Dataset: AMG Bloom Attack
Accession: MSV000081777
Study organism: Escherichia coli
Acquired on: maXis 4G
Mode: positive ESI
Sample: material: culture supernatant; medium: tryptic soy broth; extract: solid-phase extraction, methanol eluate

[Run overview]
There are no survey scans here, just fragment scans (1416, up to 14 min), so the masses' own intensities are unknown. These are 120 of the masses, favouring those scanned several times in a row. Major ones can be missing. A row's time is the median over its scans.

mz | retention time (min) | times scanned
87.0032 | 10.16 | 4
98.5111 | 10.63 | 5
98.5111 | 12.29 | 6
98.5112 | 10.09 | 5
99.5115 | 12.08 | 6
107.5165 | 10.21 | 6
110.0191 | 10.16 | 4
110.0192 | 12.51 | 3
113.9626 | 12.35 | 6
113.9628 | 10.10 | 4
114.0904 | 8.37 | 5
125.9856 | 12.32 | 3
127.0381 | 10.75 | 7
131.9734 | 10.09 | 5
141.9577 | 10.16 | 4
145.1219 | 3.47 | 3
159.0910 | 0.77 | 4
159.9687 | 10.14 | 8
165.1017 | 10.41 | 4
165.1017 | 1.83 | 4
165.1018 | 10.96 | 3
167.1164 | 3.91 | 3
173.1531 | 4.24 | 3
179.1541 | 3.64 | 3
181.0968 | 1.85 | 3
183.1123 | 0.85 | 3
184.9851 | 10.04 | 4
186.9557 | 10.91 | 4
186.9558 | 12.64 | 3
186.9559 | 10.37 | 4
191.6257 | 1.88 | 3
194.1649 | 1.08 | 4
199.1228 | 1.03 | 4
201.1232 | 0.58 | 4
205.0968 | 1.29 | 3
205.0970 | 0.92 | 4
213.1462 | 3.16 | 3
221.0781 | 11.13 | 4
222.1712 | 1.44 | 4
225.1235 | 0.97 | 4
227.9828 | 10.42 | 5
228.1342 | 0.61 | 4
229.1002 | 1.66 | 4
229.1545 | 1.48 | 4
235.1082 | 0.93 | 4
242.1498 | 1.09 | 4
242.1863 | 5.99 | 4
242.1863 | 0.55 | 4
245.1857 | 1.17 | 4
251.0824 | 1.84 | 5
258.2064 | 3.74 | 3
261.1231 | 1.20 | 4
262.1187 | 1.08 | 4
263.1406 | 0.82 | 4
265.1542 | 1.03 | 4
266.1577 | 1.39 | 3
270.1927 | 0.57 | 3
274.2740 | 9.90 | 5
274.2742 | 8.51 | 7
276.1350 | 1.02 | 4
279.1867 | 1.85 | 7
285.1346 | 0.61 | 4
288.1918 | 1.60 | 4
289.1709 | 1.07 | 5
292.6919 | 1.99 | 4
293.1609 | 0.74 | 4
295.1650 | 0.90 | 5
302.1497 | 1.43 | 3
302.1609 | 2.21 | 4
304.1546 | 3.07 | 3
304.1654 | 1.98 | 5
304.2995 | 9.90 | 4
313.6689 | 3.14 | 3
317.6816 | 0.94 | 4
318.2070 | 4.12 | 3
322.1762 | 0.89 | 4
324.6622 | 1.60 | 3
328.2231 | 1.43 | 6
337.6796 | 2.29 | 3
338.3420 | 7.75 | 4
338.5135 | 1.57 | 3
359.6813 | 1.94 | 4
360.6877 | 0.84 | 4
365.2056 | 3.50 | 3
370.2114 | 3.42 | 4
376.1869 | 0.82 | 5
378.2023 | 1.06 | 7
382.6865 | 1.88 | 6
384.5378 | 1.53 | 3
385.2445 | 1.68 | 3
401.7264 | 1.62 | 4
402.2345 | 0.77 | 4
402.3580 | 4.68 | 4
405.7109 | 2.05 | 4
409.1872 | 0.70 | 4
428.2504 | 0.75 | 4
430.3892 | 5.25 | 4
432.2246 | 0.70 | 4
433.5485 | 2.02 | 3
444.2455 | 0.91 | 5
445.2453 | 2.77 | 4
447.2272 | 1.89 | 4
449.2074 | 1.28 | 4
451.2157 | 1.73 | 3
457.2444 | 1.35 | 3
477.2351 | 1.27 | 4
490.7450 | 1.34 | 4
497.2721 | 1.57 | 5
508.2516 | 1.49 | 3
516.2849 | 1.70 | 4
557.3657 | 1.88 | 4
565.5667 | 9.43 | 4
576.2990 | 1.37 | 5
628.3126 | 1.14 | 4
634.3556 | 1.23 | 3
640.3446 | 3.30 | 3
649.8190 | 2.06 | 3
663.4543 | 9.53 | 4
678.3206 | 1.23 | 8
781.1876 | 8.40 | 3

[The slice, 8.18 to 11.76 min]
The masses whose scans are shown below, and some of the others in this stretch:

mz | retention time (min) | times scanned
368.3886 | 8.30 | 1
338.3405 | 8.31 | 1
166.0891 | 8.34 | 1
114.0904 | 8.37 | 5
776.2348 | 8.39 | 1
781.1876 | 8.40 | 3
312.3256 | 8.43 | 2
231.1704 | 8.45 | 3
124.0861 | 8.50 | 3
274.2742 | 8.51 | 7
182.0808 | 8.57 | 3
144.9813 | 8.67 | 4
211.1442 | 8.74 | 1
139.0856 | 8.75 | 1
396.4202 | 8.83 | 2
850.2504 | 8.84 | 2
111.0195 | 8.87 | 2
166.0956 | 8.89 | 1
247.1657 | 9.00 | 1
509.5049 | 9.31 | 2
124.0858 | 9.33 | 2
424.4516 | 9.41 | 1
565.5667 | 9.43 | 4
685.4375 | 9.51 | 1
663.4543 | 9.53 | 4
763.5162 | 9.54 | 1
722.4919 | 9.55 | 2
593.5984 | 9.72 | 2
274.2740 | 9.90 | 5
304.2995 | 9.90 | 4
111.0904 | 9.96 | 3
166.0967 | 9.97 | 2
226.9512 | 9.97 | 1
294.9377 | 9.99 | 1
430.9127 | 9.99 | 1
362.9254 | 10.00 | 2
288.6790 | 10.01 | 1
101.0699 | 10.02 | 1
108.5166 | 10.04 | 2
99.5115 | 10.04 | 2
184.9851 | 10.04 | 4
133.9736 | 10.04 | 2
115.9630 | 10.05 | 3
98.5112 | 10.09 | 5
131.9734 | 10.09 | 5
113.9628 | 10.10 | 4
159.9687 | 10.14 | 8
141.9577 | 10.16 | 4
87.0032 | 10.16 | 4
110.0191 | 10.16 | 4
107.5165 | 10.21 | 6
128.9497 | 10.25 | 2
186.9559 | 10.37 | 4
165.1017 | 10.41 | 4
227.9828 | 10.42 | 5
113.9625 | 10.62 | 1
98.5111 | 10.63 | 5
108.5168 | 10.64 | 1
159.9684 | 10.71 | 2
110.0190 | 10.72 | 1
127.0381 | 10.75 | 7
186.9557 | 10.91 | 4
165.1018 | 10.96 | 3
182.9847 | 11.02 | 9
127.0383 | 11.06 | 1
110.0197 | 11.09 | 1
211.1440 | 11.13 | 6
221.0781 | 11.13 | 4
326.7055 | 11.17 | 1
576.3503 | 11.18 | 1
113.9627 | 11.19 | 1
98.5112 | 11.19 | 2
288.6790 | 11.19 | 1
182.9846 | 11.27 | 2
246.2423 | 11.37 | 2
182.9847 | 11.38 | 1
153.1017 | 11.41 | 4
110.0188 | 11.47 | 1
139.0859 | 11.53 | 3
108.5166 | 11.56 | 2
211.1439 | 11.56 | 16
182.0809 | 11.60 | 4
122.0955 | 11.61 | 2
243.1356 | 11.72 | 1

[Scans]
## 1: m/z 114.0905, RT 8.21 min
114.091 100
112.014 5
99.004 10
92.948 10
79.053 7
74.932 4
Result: Tentative composition C6H12NO+. A better scan would help confirm this.

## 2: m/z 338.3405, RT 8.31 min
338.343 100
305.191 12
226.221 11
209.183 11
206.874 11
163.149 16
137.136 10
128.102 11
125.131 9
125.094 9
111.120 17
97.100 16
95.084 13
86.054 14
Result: Tentative composition C22H44NO+. A better scan would help confirm this.

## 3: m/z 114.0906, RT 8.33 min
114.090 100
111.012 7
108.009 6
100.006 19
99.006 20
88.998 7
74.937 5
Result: Tentative composition C6H12NO+. A better scan would help confirm this.

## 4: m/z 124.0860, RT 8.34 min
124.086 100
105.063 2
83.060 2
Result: Composition C6H10N3+; not identified further. A better scan would help confirm this. Estimated probability 0.96.
Peak assignments:
- 124.086: precursor
- 83.060: C4H7N2+ loss of C2H3N

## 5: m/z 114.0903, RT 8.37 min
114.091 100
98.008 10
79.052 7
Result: Composition C6H12NO+; not identified further. A better scan would help confirm this.

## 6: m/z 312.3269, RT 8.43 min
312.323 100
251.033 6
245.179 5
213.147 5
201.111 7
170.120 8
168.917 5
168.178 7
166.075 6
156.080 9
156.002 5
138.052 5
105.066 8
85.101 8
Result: Tentative composition C20H42NO+. A better scan would help confirm this.

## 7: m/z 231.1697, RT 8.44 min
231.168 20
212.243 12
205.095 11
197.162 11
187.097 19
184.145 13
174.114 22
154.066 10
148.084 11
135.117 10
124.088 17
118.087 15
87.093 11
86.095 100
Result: Likely ValylIsoleucine, CCC(C)C(NC(=O)C(N)C(C)C)C(=O)O or a close isomer (C11H22N2O3, [M+H]+). A better scan would help confirm this. Estimated probability 0.71.
Peak assignments:
- 231.168: precursor
- 135.117: C10H15+
- 118.087: C5H12NO2+ loss of C6H11NO
- 86.095: C5H12N+ loss of C6H11NO3

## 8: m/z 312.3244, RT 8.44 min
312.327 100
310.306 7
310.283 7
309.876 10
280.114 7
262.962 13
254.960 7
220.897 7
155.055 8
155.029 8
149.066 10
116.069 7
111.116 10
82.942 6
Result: Tentative composition C20H42NO+. A better scan would help confirm this.

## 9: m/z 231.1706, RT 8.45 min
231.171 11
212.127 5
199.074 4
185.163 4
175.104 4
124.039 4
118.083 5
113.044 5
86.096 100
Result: Likely ValylIsoleucine, CCC(C)C(NC(=O)C(N)C(C)C)C(=O)O or a close isomer (C11H22N2O3, [M+H]+). A better scan would help confirm this. Estimated probability 0.72.
Peak assignments:
- 231.171: precursor
- 185.163: C10H21N2O+ loss of CH2O2
- 124.039: C6H6NO2+
- 86.096: C5H12N+ loss of C6H11NO3

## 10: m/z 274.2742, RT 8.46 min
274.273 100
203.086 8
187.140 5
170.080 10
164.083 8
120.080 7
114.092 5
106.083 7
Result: Tentative composition C16H36NO2+. A better scan would help confirm this.

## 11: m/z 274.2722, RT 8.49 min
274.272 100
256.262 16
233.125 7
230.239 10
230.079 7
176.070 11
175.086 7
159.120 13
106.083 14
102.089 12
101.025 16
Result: Composition C16H36NO2+; not identified further. A better scan would help confirm this.

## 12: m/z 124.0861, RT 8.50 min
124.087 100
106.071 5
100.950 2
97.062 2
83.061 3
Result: Composition C6H10N3+; not identified further. A better scan would help confirm this.

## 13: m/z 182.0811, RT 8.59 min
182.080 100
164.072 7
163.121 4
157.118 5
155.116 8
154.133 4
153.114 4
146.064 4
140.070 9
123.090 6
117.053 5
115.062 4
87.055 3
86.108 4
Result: Tentative composition C9H12NO3+.

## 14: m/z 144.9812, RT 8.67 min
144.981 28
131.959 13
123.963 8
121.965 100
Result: Likely inorganic or metal-containing ion. Estimated probability 0.80.

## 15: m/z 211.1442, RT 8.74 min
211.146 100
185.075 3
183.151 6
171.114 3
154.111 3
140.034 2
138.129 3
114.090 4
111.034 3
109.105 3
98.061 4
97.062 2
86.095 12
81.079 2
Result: Fragments with one fitting formula: 86.095 C5H12N+. Often a marker: 86.095 (leucine or isoleucine immonium); isomers are possible. Formula: undetermined. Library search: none.

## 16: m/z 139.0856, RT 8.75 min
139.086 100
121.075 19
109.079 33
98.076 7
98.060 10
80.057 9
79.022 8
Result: Composition C7H11N2O+; not identified further. A better scan would help confirm this.

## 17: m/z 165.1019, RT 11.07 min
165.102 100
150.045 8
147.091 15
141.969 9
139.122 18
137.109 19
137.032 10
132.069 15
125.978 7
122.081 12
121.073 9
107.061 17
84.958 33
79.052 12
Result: Tentative composition C9H13N2O+.

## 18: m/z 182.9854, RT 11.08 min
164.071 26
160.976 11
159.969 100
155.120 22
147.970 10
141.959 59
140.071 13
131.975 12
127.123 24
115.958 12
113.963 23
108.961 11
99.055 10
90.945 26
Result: Likely inorganic or metal-containing ion. A better scan would help confirm this. Estimated probability 0.78.

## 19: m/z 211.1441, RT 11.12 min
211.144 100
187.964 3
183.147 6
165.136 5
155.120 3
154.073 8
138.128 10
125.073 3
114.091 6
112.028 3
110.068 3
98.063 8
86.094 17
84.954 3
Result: Composition C11H19N2O2+; not identified further.

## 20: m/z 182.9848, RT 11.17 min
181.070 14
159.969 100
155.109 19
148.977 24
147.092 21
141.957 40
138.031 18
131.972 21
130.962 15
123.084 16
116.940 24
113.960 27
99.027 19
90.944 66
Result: Likely inorganic or metal-containing ion. A better scan would help confirm this. Estimated probability 0.78.

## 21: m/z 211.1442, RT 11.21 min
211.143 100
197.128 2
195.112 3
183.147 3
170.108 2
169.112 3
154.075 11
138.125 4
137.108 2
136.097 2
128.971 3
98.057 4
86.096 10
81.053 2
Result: Tentative composition C11H19N2O2+.

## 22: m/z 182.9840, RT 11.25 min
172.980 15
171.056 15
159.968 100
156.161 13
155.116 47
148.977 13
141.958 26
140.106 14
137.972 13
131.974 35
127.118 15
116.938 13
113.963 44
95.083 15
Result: Likely inorganic or metal-containing ion. A better scan would help confirm this. Estimated probability 0.78.

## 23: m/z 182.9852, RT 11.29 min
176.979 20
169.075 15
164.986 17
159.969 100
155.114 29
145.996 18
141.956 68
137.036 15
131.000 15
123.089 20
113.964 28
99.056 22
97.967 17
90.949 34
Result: Likely inorganic or metal-containing ion. A better scan would help confirm this. Estimated probability 0.78.

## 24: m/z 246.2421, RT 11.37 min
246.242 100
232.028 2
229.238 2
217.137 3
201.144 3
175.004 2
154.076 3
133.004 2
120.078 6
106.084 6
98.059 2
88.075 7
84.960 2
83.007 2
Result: Tentative composition C14H32NO2+.

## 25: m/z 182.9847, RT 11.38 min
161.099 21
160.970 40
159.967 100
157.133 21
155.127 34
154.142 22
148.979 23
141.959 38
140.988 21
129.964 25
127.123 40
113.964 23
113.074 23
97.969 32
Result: Likely inorganic or metal-containing ion. A better scan would help confirm this. Estimated probability 0.78.

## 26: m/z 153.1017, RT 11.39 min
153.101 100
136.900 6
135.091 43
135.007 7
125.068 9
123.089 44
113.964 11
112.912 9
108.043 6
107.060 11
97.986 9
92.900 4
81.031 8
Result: C8H13N2O+; most likely C8H12N2O as [M+H]+. No structure assigned. A better scan would help confirm this. Estimated probability 0.90.
Peak assignments:
- 153.101: precursor
- 135.091: C8H11N2+ loss of H2O
- 123.089: C7H11N2+ loss of CH2O
- 108.043: C6H6NO+ loss of C2H7N
- 107.060: C6H7N2+ loss of C2H6O

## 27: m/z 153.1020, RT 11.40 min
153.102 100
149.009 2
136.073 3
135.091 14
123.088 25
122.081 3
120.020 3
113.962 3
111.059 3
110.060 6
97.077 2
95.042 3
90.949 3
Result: Composition C8H13N2O+; not identified further. A better scan would help confirm this.

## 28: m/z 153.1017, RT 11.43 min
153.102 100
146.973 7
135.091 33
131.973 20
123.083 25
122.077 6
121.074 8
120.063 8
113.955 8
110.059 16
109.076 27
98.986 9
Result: C8H13N2O+; most likely C8H12N2O as [M+H]+. No structure assigned. Estimated probability 0.84.
Structure candidates for C8H12N2O [M+H]+, most likely first:
- Cc1cncc(CCCO)n1 (in silico) 6%
- 3-methyl-5,6,7,8-tetrahydroimidazo[1,2-a]pyridin-7-ol, Cc1cnc2n1CCC(O)C2 5%
- Cc1cnc2n1CCCC2O (in silico) 3%
- other 86%
Peak assignments:
- 153.102: precursor
- 135.091: C8H11N2+ loss of H2O
- 121.074: C7H9N2+ loss of CH4O
- 110.059: C6H8NO+ loss of C2H5N
- 109.076: C6H9N2+ loss of C2H4O

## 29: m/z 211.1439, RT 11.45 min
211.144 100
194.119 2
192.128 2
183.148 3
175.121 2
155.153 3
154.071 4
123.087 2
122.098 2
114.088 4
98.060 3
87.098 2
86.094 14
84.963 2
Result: Composition C11H19N2O2+; not identified further.

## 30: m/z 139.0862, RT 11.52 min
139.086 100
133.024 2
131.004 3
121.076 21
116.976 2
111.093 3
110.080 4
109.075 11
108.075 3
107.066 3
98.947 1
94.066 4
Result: C7H11N2O+; most likely C7H10N2O as [M+H]+. No structure assigned. A better scan would help confirm this. Estimated probability 0.87.
Structure candidates for C7H10N2O [M+H]+, most likely first:
- 2-(3-methylpyrazin-2-yl)ethanol, Cc1nccnc1CCO 27%
- 2-(6-methylpyrazin-2-yl)ethanol, Cc1cncc(CCO)n1 19%
- 2-(5-methylpyrazin-2-yl)ethanol, Cc1cnc(CCO)cn1 4%
- 3-(2-methyl-1H-imidazol-5-yl)prop-2-en-1-ol, Cc1ncc(C=CCO)[nH]1 3%
- other 47%
Peak assignments:
- 139.086: precursor
- 121.076: C7H9N2+ loss of H2O
- 109.075: C6H9N2+ loss of CH2O
- 94.066: C6H8N+ loss of CH3NO

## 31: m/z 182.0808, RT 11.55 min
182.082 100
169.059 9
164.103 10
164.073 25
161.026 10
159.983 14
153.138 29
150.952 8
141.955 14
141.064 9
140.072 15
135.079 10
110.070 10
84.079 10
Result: Fragments with one fitting formula: 84.079 C5H10N+. Often a marker: 84.079 (lysine or pipecolate immonium); isomers are possible. Formula: undetermined. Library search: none.

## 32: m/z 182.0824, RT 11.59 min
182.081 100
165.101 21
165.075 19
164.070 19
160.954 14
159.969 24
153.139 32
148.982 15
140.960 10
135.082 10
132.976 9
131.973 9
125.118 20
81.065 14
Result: Tentative composition C9H12NO3+. A better scan would help confirm this.

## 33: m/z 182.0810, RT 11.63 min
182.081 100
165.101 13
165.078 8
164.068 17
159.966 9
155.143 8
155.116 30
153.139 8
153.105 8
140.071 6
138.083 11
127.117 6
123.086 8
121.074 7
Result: Composition C9H12NO3+; not identified further. A better scan would help confirm this.

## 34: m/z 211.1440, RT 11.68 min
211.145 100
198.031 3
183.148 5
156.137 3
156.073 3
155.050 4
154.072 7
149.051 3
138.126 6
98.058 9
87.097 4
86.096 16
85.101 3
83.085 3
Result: [M+H]+ of C11H18N2O2; a weak lead is Cyclo(proline-leucine), CC(C)CC1NC(=O)C2CCCN2C1=O or something close to it. Estimated probability 0.63. Likely class: Carboxylic acids and derivatives.
Structure candidates for C11H18N2O2 [M+H]+, most likely first:
- Cyclo(proline-leucine), CC(C)CC1NC(=O)C2CCCN2C1=O 43%
- CCCCC1NC(=O)C2CCCN2C1=O 9%
- other 48%
Peak assignments:
- 211.145: precursor
- 183.148: C10H19N2O+ loss of CO
- 156.137: C9H18NO+ loss of C2HNO
- 138.126: C9H16N+ loss of C2H3NO2
- 98.058: C5H8NO+ loss of C6H11NO
- 86.096: C5H12N+ loss of C6H7NO2
- 85.101: C6H13+ loss of C5H6N2O2
- 83.085: C6H11+ loss of C5H8N2O2

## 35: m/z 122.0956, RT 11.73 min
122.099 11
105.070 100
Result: Composition C8H12N+; not identified further. A better scan would help confirm this. Estimated probability 0.95.
Peak assignments:
- 105.070: C8H9+ loss of NH3

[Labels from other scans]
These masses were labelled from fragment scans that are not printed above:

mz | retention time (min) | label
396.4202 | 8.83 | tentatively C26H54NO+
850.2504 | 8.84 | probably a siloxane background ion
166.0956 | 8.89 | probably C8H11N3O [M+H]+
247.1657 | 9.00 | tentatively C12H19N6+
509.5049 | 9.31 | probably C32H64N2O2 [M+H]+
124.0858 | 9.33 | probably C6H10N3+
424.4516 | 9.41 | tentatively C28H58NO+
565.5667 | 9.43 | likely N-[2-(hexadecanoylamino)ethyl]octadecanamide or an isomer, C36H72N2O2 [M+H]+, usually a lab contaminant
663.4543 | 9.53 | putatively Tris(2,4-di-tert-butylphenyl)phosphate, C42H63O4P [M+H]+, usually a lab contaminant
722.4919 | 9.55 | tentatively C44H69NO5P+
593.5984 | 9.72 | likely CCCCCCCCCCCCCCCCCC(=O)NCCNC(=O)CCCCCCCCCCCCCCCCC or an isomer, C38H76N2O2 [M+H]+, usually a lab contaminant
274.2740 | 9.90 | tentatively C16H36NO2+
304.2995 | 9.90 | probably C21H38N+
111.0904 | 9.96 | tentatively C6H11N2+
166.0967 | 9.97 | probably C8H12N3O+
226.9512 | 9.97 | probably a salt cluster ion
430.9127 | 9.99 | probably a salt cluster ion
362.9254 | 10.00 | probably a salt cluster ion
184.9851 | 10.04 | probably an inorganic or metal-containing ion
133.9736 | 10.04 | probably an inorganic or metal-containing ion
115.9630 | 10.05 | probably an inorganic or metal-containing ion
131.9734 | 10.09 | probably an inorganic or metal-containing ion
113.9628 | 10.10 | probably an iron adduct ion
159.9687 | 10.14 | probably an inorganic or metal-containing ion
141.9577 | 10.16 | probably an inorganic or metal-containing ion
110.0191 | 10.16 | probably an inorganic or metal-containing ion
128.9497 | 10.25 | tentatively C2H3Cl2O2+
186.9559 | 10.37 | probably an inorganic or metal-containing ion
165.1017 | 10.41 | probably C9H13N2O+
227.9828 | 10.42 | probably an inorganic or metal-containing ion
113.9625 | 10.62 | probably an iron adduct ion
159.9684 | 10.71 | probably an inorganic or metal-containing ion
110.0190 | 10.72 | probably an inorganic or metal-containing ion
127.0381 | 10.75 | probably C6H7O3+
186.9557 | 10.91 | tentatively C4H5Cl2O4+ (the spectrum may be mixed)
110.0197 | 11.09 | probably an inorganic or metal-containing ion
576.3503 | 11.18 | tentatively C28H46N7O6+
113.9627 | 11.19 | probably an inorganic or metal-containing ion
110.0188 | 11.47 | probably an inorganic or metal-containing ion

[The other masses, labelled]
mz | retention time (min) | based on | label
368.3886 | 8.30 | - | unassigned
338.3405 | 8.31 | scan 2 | tentatively C22H44NO+
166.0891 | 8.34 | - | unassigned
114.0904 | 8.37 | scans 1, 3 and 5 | tentatively C6H12NO+
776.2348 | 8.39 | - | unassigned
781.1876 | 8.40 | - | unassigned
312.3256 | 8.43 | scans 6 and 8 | tentatively C20H42NO+
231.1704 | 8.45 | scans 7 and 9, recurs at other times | likely ValylIsoleucine or an isomer, C11H22N2O3 [M+H]+ (perhaps background, or a peak's tail)
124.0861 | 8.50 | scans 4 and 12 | probably C6H10N3+
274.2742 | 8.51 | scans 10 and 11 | tentatively C16H36NO2+
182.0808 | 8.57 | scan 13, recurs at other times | tentatively C9H12NO3+ (perhaps background, or a peak's tail)
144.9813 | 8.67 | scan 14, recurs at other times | probably an inorganic or metal-containing ion (perhaps background, or a peak's tail)
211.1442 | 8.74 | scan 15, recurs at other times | unassigned (perhaps background, or a peak's tail)
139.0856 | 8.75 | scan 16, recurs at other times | probably C7H11N2O+ (perhaps background, or a peak's tail)
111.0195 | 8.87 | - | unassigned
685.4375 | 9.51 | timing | probably [M+Na]+ of the molecule that gives 663.4543 (putatively Tris(2,4-di-tert-butylphenyl)phosphate), usually a lab contaminant
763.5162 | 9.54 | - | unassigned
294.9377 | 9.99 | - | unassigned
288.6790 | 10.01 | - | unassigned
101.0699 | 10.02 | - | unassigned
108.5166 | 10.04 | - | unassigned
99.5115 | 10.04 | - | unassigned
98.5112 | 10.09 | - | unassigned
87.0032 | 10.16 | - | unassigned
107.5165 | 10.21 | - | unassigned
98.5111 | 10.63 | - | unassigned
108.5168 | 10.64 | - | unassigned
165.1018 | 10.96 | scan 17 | tentatively C9H13N2O+
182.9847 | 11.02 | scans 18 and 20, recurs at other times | probably an inorganic or metal-containing ion (perhaps background, or a peak's tail)
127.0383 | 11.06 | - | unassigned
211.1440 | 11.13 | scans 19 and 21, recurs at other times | probably C11H19N2O2+ (perhaps background, or a peak's tail)
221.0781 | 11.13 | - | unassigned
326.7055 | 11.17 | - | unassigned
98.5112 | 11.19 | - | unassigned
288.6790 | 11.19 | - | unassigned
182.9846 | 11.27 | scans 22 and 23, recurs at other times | probably an inorganic or metal-containing ion (perhaps background, or a peak's tail)
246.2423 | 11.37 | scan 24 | tentatively C14H32NO2+
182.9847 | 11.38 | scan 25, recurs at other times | probably an inorganic or metal-containing ion (perhaps background, or a peak's tail)
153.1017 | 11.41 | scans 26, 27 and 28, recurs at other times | probably C8H12N2O [M+H]+ (perhaps background, or a peak's tail)
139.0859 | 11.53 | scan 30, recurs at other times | probably C7H10N2O [M+H]+ (perhaps background, or a peak's tail)
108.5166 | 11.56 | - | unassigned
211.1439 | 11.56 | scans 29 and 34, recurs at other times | tentatively Cyclo(proline-leucine) or an isomer, C11H18N2O2 [M+H]+ (perhaps background, or a peak's tail)
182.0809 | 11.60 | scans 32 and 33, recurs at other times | tentatively C9H12NO3+ (perhaps background, or a peak's tail)
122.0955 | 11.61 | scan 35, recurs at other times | probably C8H12N+ (perhaps background, or a peak's tail)
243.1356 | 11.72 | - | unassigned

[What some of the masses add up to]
- At 9.53 min, 2 masses probably come from one molecule, putatively Tris(2,4-di-tert-butylphenyl)phosphate (C42H63O4P), usually a lab contaminant: 663.4543 [M+H]+ and 685.4375 [M+Na]+.